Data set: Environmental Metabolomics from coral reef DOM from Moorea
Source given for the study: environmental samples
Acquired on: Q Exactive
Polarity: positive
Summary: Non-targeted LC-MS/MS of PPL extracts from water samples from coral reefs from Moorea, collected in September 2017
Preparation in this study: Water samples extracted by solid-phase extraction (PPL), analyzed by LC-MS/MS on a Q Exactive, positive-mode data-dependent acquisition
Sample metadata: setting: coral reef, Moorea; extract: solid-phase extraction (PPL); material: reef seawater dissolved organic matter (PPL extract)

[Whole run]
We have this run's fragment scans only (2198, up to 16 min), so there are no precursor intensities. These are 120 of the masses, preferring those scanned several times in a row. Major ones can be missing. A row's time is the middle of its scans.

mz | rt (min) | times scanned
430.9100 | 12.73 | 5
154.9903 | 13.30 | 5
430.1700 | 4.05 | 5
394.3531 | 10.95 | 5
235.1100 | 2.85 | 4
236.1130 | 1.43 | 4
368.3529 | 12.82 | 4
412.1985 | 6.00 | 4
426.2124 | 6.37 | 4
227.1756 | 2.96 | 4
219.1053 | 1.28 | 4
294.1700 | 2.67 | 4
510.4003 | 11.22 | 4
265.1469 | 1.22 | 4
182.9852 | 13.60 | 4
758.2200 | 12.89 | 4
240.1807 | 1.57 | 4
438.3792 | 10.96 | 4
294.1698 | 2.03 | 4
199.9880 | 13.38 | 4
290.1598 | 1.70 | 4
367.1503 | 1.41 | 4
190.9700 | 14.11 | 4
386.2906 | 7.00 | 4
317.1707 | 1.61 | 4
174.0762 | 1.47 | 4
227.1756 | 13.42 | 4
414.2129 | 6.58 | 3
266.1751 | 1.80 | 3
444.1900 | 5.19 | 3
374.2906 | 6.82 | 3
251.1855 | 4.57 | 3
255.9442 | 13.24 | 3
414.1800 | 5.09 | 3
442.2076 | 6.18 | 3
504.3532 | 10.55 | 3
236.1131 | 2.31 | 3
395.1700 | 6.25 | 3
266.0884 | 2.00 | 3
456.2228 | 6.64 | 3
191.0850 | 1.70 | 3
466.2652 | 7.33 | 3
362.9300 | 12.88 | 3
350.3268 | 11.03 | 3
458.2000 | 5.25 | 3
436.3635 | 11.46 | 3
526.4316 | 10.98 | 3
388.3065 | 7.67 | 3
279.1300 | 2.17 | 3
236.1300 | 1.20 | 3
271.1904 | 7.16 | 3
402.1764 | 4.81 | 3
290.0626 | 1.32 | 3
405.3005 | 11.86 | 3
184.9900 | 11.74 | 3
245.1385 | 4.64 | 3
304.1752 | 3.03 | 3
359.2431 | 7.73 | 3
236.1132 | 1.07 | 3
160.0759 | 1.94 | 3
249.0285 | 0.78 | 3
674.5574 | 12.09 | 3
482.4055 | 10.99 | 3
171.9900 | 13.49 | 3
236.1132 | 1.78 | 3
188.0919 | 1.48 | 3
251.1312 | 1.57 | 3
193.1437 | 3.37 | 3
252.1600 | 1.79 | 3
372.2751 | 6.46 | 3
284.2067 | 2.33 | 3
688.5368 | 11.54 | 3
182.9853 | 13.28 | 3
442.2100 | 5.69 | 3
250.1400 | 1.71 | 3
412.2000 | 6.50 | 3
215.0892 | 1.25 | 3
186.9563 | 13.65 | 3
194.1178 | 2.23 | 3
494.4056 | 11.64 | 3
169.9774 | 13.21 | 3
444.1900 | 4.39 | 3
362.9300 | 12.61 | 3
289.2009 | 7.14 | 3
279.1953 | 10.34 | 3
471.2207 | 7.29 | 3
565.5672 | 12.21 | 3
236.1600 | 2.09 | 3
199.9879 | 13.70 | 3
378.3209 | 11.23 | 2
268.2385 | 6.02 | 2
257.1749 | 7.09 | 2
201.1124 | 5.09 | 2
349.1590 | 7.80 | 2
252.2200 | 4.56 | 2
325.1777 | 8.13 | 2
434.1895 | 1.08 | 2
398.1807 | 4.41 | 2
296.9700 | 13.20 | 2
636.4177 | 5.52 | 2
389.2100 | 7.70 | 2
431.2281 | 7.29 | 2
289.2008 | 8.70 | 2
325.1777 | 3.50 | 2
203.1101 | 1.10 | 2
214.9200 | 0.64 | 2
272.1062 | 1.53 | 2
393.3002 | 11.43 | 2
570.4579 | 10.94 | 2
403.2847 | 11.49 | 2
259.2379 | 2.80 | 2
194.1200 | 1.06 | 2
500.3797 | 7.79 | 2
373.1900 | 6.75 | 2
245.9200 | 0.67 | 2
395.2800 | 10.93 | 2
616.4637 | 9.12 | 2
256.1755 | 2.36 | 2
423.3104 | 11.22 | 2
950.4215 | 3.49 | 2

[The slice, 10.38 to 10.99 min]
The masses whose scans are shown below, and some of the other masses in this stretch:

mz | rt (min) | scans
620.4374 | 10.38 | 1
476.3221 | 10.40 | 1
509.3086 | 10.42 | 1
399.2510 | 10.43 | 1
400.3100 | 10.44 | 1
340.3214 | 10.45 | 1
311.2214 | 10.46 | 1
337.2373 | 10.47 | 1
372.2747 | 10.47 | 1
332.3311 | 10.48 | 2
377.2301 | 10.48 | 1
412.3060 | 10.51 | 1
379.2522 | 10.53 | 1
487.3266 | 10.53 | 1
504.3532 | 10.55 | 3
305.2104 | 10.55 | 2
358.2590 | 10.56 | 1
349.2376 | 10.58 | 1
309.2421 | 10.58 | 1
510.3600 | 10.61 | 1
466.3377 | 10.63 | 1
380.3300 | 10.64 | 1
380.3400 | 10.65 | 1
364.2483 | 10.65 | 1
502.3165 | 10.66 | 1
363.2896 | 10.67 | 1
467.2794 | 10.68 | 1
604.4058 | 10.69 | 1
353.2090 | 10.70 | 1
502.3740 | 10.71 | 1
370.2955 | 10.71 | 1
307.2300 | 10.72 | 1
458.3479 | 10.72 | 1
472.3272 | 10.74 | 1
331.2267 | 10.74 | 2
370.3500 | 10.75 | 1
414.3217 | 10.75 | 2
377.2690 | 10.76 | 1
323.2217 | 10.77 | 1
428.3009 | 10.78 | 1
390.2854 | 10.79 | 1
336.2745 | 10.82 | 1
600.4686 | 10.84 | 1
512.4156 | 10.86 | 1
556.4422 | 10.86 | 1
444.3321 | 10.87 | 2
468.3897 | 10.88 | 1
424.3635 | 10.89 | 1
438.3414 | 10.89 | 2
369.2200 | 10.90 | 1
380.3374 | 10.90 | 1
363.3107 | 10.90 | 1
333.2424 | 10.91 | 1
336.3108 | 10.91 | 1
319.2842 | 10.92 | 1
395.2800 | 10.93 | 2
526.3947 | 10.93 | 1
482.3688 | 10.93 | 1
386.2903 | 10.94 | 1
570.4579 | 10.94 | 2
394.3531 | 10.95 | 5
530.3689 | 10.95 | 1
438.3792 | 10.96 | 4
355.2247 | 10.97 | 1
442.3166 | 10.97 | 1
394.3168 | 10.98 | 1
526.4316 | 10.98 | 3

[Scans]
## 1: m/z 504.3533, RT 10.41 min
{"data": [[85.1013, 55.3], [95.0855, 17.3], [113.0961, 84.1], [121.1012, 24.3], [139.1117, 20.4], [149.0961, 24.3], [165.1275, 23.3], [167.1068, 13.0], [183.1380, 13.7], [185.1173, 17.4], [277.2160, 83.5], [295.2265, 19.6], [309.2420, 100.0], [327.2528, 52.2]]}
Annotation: C26H50NO8+; most likely C26H46O8 as [M+NH4]+. No structure assigned. Confidence 0.87.

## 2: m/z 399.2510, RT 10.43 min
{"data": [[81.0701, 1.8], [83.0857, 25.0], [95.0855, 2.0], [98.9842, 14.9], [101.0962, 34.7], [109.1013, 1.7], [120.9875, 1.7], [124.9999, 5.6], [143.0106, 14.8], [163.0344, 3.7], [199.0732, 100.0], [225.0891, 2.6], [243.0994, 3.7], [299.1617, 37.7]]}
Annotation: C18H39O7P, seen as [M+H]+. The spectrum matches Tri(butoxyethyl)phosphate, P(=O)(OCCOCCCC)(OCCOCCCC)OCCOCCCC (MSI level 2).

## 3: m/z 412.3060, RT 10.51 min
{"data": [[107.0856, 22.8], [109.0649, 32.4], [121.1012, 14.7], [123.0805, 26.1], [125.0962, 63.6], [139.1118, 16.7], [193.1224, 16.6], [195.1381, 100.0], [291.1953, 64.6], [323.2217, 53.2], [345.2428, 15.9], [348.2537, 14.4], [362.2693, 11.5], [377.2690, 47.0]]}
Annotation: Neutral losses: H2O + NH3 to 377.2690. C23H42NO5+; most likely C23H38O5 as [M+NH4]+. No structure assigned. Confidence 0.78.

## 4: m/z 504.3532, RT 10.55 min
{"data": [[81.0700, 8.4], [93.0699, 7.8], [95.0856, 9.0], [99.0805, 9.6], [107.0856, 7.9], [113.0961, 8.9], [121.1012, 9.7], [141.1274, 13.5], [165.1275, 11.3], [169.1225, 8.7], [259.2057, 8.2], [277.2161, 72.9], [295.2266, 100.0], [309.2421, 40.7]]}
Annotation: C26H50NO8+; most likely C26H46O8 as [M+NH4]+. No structure assigned. Confidence 0.86.

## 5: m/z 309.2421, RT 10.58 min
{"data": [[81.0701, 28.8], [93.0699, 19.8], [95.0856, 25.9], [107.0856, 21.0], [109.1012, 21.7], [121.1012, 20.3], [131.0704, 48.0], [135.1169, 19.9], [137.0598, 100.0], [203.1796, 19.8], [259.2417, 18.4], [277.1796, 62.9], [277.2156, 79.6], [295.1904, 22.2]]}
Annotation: The ion is C19H33O3+. Confidence 1.00.

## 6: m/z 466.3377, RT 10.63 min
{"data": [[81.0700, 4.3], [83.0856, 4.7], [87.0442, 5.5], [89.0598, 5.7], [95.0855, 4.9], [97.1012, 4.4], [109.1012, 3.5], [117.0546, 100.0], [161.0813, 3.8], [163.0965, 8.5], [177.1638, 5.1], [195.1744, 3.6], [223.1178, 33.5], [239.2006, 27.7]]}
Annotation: C23H48NO8+; most likely C23H44O8 as [M+NH4]+. No structure assigned. Confidence 0.99.

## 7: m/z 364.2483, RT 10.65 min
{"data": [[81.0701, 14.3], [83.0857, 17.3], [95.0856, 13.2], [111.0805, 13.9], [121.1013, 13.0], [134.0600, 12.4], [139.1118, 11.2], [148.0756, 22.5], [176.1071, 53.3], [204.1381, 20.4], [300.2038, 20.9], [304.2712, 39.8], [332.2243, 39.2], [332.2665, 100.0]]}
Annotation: Best ion formula, uncertain: C21H34NO4+. Confidence 0.78.

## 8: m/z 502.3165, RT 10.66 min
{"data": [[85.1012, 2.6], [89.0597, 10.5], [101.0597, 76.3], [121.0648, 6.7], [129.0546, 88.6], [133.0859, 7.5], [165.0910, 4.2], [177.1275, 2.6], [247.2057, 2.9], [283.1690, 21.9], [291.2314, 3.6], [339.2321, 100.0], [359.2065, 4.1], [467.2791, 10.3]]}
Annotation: Precursor ion composition C29H44NO6+; no structure assigned.

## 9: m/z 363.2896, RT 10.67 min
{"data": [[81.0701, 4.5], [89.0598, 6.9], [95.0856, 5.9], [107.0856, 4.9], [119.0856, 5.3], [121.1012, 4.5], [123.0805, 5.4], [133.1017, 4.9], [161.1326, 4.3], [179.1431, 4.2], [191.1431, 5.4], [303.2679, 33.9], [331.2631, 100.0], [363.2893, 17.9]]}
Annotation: The ion is C23H39O3+. Confidence 1.00.

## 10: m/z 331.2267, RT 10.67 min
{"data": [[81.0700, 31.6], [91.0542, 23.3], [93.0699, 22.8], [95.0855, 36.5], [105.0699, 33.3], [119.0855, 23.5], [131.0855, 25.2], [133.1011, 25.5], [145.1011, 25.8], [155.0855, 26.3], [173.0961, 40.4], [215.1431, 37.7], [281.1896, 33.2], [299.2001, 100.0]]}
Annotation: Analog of 15-deoxy-PGJ2 (CCCCCC=CC=C1C(=O)C=CC1CC=CCCCC(=O)O); mass difference +14.0157, +CH2. (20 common, 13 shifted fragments) Likely C21H30O3, observed as [M+H]+. The scaffold is a hypothesis.

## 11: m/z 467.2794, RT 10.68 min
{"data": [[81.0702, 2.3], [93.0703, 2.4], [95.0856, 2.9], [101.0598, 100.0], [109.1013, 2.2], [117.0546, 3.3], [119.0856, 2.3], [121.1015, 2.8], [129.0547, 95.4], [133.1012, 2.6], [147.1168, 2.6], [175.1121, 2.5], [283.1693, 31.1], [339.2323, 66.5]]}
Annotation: Fragments with one fitting formula: 129.0547 C6H9O3+, 101.0598 C5H9O2+. Ranked ion formulas (unconfirmed): C29H39O5+, score 0.88. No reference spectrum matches.

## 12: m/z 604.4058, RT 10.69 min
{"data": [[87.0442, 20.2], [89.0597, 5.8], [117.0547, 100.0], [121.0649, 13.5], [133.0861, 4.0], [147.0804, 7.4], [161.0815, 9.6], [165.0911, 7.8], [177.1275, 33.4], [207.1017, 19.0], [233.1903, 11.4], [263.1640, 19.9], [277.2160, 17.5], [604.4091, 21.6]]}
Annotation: C31H58NO10+; most likely C31H54O10 as [M+NH4]+. No structure assigned. Confidence 0.97.

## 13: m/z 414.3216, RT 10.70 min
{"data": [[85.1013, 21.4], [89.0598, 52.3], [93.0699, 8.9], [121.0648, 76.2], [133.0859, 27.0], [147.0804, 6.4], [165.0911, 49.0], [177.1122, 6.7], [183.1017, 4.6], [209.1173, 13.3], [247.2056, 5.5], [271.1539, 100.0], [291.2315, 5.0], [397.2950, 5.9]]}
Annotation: C23H44NO5+; most likely C23H40O5 as [M+NH4]+. No structure assigned. Confidence 1.00.

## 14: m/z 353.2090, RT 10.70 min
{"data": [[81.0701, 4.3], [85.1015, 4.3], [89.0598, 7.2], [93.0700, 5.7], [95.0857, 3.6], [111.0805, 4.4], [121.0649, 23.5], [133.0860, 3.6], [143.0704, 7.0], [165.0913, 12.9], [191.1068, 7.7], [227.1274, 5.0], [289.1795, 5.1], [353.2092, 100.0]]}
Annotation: Elutes with scan 10, and the two masses fit one molecule, C21H30O3, as [M+H]+ there and [M+Na]+ here. So this ion is probably C21H30NaO3+.
Structure candidates for C21H30O3 [M+Na]+, most likely first:
  21-hydroxyprogesterone64-85-7, CC12CCC(=O)C=C1CCC1C2CCC2(C)C(C(=O)CO)CCC12 24%
  hydroxyprogesterone, CC(=O)C1(O)CCC2C3CCC4=CC(=O)CCC4(C)C3CCC21C 18%
  6beta-hydroxyprogesterone, CC(=O)C1CCC2C3CC(O)C4=CC(=O)CCC4(C)C3CCC12C 8%
  testosterone acetate, CC(=O)OC1CCC2C3CCC4=CC(=O)CCC4(C)C3CCC12C 4%
  not listed 46%

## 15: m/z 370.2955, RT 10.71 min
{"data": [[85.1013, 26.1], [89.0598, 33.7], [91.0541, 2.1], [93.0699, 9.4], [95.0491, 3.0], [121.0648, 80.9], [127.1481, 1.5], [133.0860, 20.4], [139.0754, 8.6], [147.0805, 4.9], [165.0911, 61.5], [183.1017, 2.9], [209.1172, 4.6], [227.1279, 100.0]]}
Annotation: C21H40NO4+; most likely C21H36O4 as [M+NH4]+. No structure assigned. Confidence 0.99.
Structure candidates for C21H36O4 [M+NH4]+, most likely first:
  CCCCCCC(C)(C)c1ccc(OCCOCCOCCO)cc1 29%
  not listed 71%

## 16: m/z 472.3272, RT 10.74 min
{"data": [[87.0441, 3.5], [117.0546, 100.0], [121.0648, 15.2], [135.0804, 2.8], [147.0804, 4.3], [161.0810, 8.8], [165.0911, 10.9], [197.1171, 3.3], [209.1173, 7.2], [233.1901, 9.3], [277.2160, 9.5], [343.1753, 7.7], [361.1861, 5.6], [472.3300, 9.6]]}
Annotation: C25H46NO7+; most likely C25H42O7 as [M+NH4]+. No structure assigned. Confidence 0.99. Class: Benzene and substituted derivatives.
Structure candidates for C25H42O7 [M+NH4]+, most likely first:
  COC(=O)COCCOCCOCCOCCOc1ccc(C(C)(C)CC(C)(C)C)cc1 (in silico) 21%
  CCCCCCCCc1ccc(OCCOCCOCCOCCOCC(=O)OC)cc1 4%
  not listed 75%

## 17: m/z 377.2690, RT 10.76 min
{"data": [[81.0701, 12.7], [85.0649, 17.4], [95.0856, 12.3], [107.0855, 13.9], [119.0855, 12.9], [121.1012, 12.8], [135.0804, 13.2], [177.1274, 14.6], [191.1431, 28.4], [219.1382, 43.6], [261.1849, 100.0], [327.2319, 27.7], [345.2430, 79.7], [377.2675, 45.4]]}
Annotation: Best ion formula, uncertain: C23H37O4+. Confidence 0.84.

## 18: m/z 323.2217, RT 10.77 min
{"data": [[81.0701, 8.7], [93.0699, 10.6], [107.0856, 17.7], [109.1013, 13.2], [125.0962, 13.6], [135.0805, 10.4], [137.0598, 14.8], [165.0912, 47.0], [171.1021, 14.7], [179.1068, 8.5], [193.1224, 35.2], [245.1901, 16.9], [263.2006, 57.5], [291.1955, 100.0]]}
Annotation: The ion is C19H31O4+. Confidence 1.00.

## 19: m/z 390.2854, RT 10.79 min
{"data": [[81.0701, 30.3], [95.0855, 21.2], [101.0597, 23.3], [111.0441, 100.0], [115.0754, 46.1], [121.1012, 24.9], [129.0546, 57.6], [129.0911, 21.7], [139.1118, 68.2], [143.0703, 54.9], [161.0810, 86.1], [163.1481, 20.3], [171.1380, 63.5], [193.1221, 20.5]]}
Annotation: C20H40NO6+; most likely C20H36O6 as [M+NH4]+. No structure assigned. Confidence 0.98. Class: Fatty Acyls.

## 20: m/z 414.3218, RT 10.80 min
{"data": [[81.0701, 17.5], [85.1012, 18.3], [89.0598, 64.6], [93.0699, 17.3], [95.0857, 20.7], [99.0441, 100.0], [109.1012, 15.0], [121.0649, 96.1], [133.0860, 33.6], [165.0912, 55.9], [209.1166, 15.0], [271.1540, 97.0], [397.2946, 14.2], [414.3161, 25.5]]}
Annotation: The ion is C23H44NO5+. Confidence 1.00.

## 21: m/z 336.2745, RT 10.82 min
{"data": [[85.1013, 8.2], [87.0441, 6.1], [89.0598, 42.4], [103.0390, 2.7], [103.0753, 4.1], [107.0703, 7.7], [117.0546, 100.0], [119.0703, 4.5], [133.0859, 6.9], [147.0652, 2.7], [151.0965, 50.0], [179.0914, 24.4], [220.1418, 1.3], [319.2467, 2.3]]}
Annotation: C17H38NO5+; most likely C17H34O5 as [M+NH4]+. No structure assigned. Confidence 0.98.
Structure candidates for C17H34O5 [M+NH4]+, most likely first:
  methyl 2-[2-(2-decoxyethoxy)ethoxy]acetate, CCCCCCCCCCOCCOCCOCC(=O)OC 22%
  not listed 78%

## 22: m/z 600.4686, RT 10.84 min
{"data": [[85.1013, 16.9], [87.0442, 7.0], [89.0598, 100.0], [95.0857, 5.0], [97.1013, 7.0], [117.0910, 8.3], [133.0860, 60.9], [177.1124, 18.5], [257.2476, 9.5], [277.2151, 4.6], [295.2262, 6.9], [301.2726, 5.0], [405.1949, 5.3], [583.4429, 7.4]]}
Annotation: C30H66NO10+; most likely C30H62O10 as [M+NH4]+. No structure assigned. Confidence 0.94.
Structure candidates for C30H62O10 [M+NH4]+, most likely first:
  CCCCCCCCCCOCC(C)OCC(C)OCCOCCOCCOCCOCCOCCOCCO 51%
  Polidocanol, CCCCCCCCCCCCOCCOCCOCCOCCOCCOCCOCCOCCOCCO 3%
  not listed 46%

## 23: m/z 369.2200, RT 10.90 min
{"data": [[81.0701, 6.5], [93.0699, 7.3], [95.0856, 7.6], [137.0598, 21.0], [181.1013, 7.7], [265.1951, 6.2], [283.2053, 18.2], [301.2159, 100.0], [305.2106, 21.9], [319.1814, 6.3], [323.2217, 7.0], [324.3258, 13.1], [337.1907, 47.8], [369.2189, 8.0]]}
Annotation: Fragments with one fitting formula: 95.0856 C7H11+, 93.0699 C7H9+, 81.0701 C6H9+. No confident formula. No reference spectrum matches.

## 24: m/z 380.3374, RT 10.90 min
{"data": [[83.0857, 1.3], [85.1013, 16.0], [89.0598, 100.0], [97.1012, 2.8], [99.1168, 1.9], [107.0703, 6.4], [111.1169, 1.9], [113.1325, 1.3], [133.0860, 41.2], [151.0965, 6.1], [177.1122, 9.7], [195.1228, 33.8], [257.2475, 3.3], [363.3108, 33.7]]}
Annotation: Neutral losses: NH3 to 363.3108. Likely 3,6,9,12-Tetraoxatetracosan-1-ol, CCCCCCCCCCCCOCCOCCOCCOCCO or a close isomer (C20H42O5, [M+NH4]+). Confidence 0.83. Class: Organooxygen compounds.

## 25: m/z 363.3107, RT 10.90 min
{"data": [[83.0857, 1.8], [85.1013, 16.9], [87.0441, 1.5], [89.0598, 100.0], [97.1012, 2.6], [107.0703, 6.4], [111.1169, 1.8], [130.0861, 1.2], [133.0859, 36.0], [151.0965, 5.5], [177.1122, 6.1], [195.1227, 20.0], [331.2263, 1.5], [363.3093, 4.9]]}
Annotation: Elutes with scan 24, and the two masses fit one molecule, C20H42O5, as [M+NH4]+ there and [M+H]+ here. So this ion is probably C20H43O5+.

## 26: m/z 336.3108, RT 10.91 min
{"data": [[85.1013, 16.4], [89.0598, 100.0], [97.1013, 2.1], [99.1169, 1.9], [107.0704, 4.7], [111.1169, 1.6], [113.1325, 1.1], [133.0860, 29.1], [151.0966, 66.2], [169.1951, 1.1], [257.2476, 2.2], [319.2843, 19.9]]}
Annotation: Neutral losses: NH3 to 319.2843. Likely Triethylene Glycol Monododecyl Ether, CCCCCCCCCCCCOCCOCCOCCO or a close isomer (C18H38O4, [M+NH4]+). Confidence 0.72. Class: Organooxygen compounds.

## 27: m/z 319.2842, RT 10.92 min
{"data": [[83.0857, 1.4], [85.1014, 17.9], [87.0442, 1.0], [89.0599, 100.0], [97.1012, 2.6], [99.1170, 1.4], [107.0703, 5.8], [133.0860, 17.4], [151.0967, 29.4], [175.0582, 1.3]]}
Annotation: Elutes with scan 26, and the two masses fit one molecule, C18H38O4, as [M+NH4]+ there and [M+H]+ here. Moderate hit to Triethylene Glycol Monododecyl Ether, CCCCCCCCCCCCOCCOCCOCCO; C18H38O4 as [M+H]+. The formula is firmer than the structure. Chain, branch and double-bond positions are not determined.

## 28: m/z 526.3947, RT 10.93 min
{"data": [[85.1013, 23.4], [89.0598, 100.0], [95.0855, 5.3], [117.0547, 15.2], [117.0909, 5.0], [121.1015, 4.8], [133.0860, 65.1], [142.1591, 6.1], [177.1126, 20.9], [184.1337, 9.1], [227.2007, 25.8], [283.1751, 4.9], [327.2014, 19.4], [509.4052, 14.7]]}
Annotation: C26H56NO9+; most likely C26H52O9 as [M+NH4]+. No structure assigned. Confidence 0.89.
Structure candidates for C26H52O9 [M+NH4]+, most likely first:
  CCCCCCCCCCCCOCCOCCOCCOCCOCCOCCOCC(=O)O 18%
  not listed 82%

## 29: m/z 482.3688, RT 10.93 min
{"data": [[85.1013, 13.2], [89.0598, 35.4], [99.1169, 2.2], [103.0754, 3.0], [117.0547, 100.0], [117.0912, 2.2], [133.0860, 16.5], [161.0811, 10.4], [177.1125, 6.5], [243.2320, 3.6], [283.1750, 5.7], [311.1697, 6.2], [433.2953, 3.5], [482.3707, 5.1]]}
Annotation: C24H52NO8+; most likely C24H48O8 as [M+NH4]+. No structure assigned. Confidence 0.98. Class: Carboxylic acids and derivatives.
Structure candidates for C24H48O8 [M+NH4]+, most likely first:
  CCCCCCCCCCCOCCOCCOCCOCCOCCOCC(=O)OC (in silico) 17%
  not listed 83%

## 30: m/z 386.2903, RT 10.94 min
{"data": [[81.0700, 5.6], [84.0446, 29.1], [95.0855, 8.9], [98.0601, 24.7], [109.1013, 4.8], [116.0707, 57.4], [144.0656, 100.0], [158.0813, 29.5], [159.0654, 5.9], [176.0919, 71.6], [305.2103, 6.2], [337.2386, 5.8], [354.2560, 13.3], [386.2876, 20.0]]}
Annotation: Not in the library, but it fragments like aminoadipic-acid-C14:0 (CCCCCCCCCCCCCC(=O)NC(CCCC(=O)O)C(=O)O) offset by +14.0157 = +CH2. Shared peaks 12, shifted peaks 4. Likely C21H39NO5, observed as [M+H]+. Suggests one more CH2 (methylated form or homolog). The scaffold is a hypothesis.

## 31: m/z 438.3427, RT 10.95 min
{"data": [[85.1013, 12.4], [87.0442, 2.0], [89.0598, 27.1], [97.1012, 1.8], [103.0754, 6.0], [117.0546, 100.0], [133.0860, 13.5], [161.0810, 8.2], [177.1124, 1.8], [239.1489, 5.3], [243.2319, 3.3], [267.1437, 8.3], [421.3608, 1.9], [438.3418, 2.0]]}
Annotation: C22H48NO7+; most likely C22H44O7 as [M+NH4]+. No structure assigned. Confidence 0.98.
Structure candidates for C22H44O7 [M+NH4]+, most likely first:
  CCCCCCCCCCCOCCOCCOCCOCCOCC(=O)OC (in silico) 17%
  not listed 83%

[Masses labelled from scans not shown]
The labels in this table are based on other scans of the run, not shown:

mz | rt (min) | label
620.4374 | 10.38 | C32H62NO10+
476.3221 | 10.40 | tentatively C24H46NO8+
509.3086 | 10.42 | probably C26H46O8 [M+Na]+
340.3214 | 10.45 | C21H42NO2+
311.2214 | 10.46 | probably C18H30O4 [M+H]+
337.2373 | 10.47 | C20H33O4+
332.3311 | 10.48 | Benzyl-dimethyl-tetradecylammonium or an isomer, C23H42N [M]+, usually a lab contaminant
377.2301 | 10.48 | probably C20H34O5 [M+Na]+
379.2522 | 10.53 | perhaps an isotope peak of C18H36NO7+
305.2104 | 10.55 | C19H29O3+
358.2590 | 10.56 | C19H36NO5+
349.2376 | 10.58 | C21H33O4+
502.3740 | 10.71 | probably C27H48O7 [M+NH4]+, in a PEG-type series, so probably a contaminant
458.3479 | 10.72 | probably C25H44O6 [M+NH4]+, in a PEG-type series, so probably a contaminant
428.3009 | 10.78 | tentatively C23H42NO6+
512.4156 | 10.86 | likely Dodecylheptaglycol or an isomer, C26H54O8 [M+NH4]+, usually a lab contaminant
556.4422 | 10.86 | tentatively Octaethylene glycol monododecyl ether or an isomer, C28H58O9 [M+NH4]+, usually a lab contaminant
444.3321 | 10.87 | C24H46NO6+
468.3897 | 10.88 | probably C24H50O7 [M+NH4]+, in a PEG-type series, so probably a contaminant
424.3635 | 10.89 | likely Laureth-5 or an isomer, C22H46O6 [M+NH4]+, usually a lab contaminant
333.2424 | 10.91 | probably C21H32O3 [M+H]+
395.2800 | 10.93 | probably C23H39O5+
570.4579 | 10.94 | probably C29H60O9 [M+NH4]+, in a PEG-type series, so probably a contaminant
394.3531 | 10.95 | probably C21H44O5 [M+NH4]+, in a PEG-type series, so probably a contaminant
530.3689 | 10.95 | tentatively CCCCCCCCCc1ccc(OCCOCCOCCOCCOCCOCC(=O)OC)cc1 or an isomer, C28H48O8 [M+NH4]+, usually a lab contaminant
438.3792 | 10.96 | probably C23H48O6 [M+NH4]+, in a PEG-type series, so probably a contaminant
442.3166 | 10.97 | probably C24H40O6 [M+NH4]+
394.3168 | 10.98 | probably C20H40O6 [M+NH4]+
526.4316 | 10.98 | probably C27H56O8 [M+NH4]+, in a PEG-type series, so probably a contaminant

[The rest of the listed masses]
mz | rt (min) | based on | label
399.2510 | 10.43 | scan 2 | putatively Tri(butoxyethyl)phosphate, C18H39O7P [M+H]+, usually a lab contaminant
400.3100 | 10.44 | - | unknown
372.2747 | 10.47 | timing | probably [M+NH4]+ of the molecule that gives 377.2301 (C20H34O5)
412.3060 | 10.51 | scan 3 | probably C23H38O5 [M+NH4]+
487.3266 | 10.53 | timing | probably [M+H]+ of the molecule that gives 504.3532 (C26H46O8)
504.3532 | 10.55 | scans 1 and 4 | probably C26H46O8 [M+NH4]+
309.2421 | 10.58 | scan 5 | C19H33O3+
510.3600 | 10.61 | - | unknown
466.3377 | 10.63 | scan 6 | probably C23H44O8 [M+NH4]+
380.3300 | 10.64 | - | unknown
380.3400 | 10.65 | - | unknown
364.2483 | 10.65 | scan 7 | tentatively C21H34NO4+
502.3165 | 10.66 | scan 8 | C29H44NO6+
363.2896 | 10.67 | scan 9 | C23H39O3+
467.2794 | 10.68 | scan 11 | unknown
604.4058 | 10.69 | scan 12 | probably C31H54O10 [M+NH4]+
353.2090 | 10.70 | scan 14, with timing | probably [M+Na]+ of the molecule that gives 331.2267 (C21H30O3)
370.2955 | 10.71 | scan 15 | probably C21H36O4 [M+NH4]+, in a PEG-type series, so probably a contaminant
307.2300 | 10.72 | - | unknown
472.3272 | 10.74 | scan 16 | probably C25H42O7 [M+NH4]+
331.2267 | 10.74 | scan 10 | probably C21H30O3 [M+H]+
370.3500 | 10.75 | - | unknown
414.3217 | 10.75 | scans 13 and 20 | probably C23H40O5 [M+NH4]+, in a PEG-type series, so probably a contaminant
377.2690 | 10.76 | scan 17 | tentatively C23H37O4+
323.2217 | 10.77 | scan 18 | C19H31O4+
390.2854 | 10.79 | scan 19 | probably C20H36O6 [M+NH4]+
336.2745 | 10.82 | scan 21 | probably C17H34O5 [M+NH4]+
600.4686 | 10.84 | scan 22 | probably C30H62O10 [M+NH4]+, in a PEG-type series, so probably a contaminant
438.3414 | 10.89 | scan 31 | probably C22H44O7 [M+NH4]+
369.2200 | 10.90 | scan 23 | unknown
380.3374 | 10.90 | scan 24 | likely 3,6,9,12-Tetraoxatetracosan-1-ol or an isomer, C20H42O5 [M+NH4]+, usually a lab contaminant
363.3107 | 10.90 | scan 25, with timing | probably [M+H]+ of the molecule that gives 380.3374 (likely 3,6,9,12-Tetraoxatetracosan-1-ol or an isomer), usually a lab contaminant
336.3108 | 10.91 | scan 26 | likely Triethylene Glycol Monododecyl Ether or an isomer, C18H38O4 [M+NH4]+, usually a lab contaminant
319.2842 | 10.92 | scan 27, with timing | probably [M+H]+ of the molecule that gives 336.3108 (likely Triethylene Glycol Monododecyl Ether or an isomer), usually a lab contaminant
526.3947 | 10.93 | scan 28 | probably C26H52O9 [M+NH4]+
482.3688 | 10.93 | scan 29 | probably C24H48O8 [M+NH4]+
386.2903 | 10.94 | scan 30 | probably C21H39NO5 [M+H]+
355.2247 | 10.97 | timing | probably [M+Na]+ of the molecule that gives 333.2424 (C21H32O3)

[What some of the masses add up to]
- At 10.48 min, 2 masses probably come from one molecule, C20H34O5: 377.2301 [M+Na]+ and 372.2747 [M+NH4]+.
- At 10.55 min, 2 masses probably come from one molecule, C26H46O8: 504.3532 [M+NH4]+ and 487.3266 [M+H]+.
- At 10.74 min, 2 masses probably come from one molecule, C21H30O3: 331.2267 [M+H]+ and 353.2090 [M+Na]+.
- At 10.90 min, 2 masses probably come from one molecule, likely 3,6,9,12-Tetraoxatetracosan-1-ol or an isomer (C20H42O5), usually a lab contaminant: 380.3374 [M+NH4]+ and 363.3107 [M+H]+.
- At 10.91 min, 2 masses probably come from one molecule, C21H32O3: 333.2424 [M+H]+ and 355.2247 [M+Na]+.
- At 10.91 min, 2 masses probably come from one molecule, likely Triethylene Glycol Monododecyl Ether or an isomer (C18H38O4), usually a lab contaminant: 336.3108 [M+NH4]+ and 319.2842 [M+H]+.